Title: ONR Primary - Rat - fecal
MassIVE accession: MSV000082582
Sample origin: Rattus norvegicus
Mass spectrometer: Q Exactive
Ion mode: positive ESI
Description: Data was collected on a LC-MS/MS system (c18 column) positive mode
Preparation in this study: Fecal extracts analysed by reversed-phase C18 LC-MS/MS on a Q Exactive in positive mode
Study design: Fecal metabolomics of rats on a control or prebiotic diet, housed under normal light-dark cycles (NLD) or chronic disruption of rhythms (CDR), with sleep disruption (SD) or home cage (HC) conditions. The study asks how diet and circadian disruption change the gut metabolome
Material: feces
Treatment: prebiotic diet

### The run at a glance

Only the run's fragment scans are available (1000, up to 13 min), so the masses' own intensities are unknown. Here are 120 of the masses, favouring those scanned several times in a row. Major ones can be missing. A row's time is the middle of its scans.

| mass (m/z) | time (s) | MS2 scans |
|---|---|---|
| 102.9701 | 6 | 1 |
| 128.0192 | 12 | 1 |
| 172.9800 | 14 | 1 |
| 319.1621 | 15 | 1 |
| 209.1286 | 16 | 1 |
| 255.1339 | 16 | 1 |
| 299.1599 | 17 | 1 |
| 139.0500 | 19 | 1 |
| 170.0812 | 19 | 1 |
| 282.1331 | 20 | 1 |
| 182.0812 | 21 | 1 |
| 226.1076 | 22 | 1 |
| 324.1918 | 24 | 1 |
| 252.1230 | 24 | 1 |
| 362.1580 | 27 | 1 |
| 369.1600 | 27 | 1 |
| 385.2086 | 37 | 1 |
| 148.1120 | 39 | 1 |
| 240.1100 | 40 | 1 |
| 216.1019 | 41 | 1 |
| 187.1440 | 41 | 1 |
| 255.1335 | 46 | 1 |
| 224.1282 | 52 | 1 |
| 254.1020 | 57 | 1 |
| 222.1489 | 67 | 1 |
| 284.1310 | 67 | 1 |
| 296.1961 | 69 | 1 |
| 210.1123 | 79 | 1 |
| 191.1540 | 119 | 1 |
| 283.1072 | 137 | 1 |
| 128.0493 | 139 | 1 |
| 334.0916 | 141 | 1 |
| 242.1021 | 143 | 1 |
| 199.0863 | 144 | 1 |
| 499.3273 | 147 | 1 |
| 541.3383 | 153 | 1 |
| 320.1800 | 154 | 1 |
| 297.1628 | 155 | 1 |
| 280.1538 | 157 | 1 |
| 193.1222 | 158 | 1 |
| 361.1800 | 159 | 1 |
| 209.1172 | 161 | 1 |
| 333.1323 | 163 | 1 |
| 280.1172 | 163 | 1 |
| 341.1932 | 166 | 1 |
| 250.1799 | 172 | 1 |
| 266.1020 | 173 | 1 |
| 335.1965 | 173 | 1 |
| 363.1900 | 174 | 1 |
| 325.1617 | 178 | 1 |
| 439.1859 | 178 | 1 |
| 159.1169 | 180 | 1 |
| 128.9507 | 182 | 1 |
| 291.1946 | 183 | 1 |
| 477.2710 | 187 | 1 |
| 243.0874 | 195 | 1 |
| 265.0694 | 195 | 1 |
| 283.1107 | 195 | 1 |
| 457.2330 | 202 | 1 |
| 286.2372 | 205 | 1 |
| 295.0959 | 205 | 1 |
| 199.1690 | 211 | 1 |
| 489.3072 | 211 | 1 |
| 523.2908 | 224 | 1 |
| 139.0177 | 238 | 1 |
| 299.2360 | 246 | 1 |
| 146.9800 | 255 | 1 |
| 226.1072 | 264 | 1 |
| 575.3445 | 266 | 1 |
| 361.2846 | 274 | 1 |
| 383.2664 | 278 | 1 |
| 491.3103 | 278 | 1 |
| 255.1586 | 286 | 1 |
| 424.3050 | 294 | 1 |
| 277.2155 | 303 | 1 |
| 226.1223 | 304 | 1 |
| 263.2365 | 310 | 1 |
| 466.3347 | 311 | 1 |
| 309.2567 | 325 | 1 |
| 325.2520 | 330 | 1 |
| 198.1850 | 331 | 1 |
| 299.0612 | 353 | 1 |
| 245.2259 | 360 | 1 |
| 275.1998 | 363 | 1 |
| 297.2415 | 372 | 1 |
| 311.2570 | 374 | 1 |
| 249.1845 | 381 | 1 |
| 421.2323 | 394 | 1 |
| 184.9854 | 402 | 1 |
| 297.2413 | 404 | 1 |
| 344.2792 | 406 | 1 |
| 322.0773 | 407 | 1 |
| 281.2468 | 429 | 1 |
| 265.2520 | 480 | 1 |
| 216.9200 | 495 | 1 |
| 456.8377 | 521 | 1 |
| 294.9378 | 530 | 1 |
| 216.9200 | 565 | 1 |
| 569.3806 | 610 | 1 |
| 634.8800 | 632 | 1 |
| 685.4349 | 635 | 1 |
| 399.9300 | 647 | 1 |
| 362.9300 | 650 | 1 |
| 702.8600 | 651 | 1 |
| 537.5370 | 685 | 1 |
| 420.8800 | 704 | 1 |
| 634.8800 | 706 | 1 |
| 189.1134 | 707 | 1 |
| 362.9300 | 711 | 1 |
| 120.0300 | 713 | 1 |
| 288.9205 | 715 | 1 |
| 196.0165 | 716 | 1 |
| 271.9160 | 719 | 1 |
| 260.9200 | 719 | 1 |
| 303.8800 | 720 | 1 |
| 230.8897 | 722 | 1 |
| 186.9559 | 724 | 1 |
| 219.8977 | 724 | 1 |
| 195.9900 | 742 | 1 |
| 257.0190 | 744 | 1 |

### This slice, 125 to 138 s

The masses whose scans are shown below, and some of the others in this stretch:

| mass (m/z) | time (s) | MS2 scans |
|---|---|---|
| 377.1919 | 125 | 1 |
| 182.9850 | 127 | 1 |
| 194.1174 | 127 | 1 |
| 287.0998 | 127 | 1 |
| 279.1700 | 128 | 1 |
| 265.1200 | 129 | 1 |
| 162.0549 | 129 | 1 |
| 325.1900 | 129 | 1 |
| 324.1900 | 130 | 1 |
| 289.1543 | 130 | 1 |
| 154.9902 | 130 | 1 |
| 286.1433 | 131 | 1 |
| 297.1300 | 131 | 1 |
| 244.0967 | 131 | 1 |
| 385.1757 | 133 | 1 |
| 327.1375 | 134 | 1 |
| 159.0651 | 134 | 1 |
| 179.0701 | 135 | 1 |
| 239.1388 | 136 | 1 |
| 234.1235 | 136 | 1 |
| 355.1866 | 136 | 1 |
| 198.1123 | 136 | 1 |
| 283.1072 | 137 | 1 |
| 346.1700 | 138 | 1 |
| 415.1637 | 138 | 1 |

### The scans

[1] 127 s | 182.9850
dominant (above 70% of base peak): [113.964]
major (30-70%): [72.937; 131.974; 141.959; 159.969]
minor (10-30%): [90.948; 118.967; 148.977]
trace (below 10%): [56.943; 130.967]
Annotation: Reads as inorganic or metal-containing ion.

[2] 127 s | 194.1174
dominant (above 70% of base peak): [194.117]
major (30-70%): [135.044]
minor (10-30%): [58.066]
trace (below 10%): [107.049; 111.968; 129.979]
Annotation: Precursor loses C3H9N to 135.044. Tentatively (4-carboxyphenyl)methyl-trimethylazanium, C[N+](C)(C)Cc1ccc(C(=O)O)cc1 or a related isomer (C11H16NO2, [M]+).
Structure candidates for C11H16NO2 [M]+, most likely first:
(4-carboxyphenyl)methyl-trimethylazanium, C[N+](C)(C)Cc1ccc(C(=O)O)cc1 (0.48)
(3-carboxyphenyl)methyl-trimethylazanium, C[N+](C)(C)Cc1cccc(C(=O)O)c1 (0.06)
other (0.46)

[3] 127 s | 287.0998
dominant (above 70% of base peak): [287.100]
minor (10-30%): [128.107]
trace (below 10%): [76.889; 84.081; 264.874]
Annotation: Ion formula probably C13H16N2NaO4+. Another ion of the same compound would help confirm this.

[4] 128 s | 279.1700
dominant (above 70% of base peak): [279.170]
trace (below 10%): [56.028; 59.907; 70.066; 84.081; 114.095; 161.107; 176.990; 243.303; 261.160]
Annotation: Assigned product ions: 261.160 C15H21N2O2+, 84.081 C5H10N+, 70.066 C4H8N+. Ion formula C15H23N2O3+; adduct and structure open.

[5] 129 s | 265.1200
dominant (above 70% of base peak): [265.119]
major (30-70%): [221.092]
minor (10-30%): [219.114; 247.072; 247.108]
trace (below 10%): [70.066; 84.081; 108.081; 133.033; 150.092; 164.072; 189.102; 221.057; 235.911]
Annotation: Precursor loses CH2O2 to 219.114. Ion formula probably C13H17N2O4+.

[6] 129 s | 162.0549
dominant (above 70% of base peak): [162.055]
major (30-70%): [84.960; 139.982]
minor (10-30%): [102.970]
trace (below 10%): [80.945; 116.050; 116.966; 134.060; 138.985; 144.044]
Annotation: Probably not a sample metabolite as such: magnesium adduct ion, MgC3H12N3OS+.

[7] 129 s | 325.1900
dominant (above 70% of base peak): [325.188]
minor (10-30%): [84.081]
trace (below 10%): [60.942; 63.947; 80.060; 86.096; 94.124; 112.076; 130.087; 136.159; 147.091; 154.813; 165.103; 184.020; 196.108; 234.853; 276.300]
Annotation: Low-mass fragments fit 165.103 C9H13N2O+, 147.091 C9H11N2+, 130.087 C6H12NO2+, 86.096 C5H12N+, 84.081 C5H10N+. Tentative formulas, best first: C20H25N2O2+, score 0.57. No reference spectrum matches.

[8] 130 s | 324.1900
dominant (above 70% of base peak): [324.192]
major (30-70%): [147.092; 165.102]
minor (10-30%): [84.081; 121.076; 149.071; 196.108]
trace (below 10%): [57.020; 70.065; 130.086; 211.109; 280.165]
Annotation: Low-mass fragments fit 147.092 C9H11N2+, 121.076 C7H9N2+, 84.081 C5H10N+, 70.065 C4H8N+. Tentative formulas, best first: C16H26N3O4+, score 0.30. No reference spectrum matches.

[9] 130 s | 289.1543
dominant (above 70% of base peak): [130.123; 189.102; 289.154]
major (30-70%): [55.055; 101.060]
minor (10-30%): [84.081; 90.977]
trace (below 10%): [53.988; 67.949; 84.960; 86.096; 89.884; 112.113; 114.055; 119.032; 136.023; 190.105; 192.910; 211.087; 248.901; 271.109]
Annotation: Ion formula probably C16H21N2O3+. This spectrum alone may not be enough to confirm it.

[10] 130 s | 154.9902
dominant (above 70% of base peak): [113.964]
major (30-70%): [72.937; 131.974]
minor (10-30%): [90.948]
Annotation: Reads as inorganic or metal-containing ion.

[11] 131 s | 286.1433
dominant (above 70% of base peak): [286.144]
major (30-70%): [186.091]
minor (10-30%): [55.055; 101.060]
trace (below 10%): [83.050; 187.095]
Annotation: Ion formula C17H20NO3+; adduct and structure open.

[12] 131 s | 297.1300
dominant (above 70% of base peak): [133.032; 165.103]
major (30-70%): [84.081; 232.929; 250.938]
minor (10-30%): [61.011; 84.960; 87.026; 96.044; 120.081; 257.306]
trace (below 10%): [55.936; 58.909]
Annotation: Low-mass fragments fit 84.081 C5H10N+. Formula: undetermined. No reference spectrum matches.

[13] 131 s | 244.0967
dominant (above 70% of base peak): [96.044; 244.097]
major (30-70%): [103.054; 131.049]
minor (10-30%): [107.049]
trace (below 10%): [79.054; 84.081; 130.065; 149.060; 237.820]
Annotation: Fragments: 131.049 C9H7O+, 103.054 C8H7+, 96.044 C5H6NO+. Ion formula C14H14NO3+; adduct and structure open.

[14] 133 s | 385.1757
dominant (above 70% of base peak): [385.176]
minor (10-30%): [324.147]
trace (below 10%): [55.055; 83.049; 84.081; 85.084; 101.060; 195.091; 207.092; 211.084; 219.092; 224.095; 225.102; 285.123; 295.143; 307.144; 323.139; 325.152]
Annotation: Low-mass fragments fit 84.081 C5H10N+, 83.049 C5H7O+, 55.055 C4H7+. Tentative formulas, best first: C21H25N2O5+, score 0.53. Top candidate: [M+H]+ of C21H24N2O5. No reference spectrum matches.

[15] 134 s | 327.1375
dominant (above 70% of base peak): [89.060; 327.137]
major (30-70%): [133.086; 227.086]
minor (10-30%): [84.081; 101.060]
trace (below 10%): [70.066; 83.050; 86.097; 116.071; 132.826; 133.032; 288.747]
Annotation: Low-mass fragments fit 116.071 C5H10NO2+, 101.060 C5H9O2+, 89.060 C4H9O2+, 84.081 C5H10N+, 83.050 C5H7O+. Tentative formulas, best first: C15H23N2O4S+, score 0.18. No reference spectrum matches.

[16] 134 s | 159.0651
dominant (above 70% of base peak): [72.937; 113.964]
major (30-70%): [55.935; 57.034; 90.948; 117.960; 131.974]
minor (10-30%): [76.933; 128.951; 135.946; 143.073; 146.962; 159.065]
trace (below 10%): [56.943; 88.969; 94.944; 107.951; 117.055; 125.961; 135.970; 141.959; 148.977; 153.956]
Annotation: Ion formula probably C7H11O4+. This spectrum alone may not be enough to confirm it. Much of the strong signal is not assigned to this ion.

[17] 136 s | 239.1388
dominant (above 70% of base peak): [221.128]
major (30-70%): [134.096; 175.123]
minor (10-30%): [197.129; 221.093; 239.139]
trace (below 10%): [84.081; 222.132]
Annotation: Assigned ions: 221.128 C12H17N2O2+, 175.123 C11H15N2+. Ion formula C12H19N2O3+; adduct and structure open.

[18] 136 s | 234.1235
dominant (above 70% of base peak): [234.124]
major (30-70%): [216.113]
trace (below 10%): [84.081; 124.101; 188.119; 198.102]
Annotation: Assigned ions: 216.113 C12H14N3O+, 198.102 C12H12N3+, 188.119 C11H14N3+, 84.081 C5H10N+. Ion formula probably C12H16N3O2+.

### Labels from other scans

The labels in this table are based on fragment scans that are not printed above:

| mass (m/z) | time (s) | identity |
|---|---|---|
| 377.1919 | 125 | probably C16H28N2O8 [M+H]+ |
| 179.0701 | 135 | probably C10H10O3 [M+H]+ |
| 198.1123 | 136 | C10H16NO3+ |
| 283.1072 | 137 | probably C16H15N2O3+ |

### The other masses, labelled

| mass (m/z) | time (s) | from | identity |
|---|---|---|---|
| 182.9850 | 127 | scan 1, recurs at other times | probably an inorganic or metal-containing ion (perhaps background, or a peak's tail) |
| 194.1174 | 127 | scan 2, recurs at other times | tentatively (4-carboxyphenyl)methyl-trimethylazanium or an isomer, C11H16NO2 [M]+, usually a lab contaminant (perhaps background, or a peak's tail) |
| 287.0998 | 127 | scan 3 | tentatively C13H16N2NaO4+ |
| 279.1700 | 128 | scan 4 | C15H23N2O3+ |
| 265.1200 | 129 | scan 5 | tentatively C13H17N2O4+ |
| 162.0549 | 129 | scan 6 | probably a magnesium adduct ion |
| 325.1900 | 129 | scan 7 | not assigned |
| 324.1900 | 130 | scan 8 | not assigned |
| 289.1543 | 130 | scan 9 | tentatively C16H21N2O3+ |
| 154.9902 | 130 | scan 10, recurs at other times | probably an inorganic or metal-containing ion (perhaps background, or a peak's tail) |
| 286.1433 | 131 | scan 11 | C17H20NO3+ |
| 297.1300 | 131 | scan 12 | not assigned |
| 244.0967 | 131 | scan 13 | C14H14NO3+ |
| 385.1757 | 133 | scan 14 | not assigned |
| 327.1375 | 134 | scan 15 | not assigned |
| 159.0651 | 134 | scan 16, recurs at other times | tentatively C7H11O4+ (the spectrum may be mixed) (perhaps background, or a peak's tail) |
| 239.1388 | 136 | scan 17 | C12H19N2O3+ |
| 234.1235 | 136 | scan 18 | tentatively C12H16N3O2+ |
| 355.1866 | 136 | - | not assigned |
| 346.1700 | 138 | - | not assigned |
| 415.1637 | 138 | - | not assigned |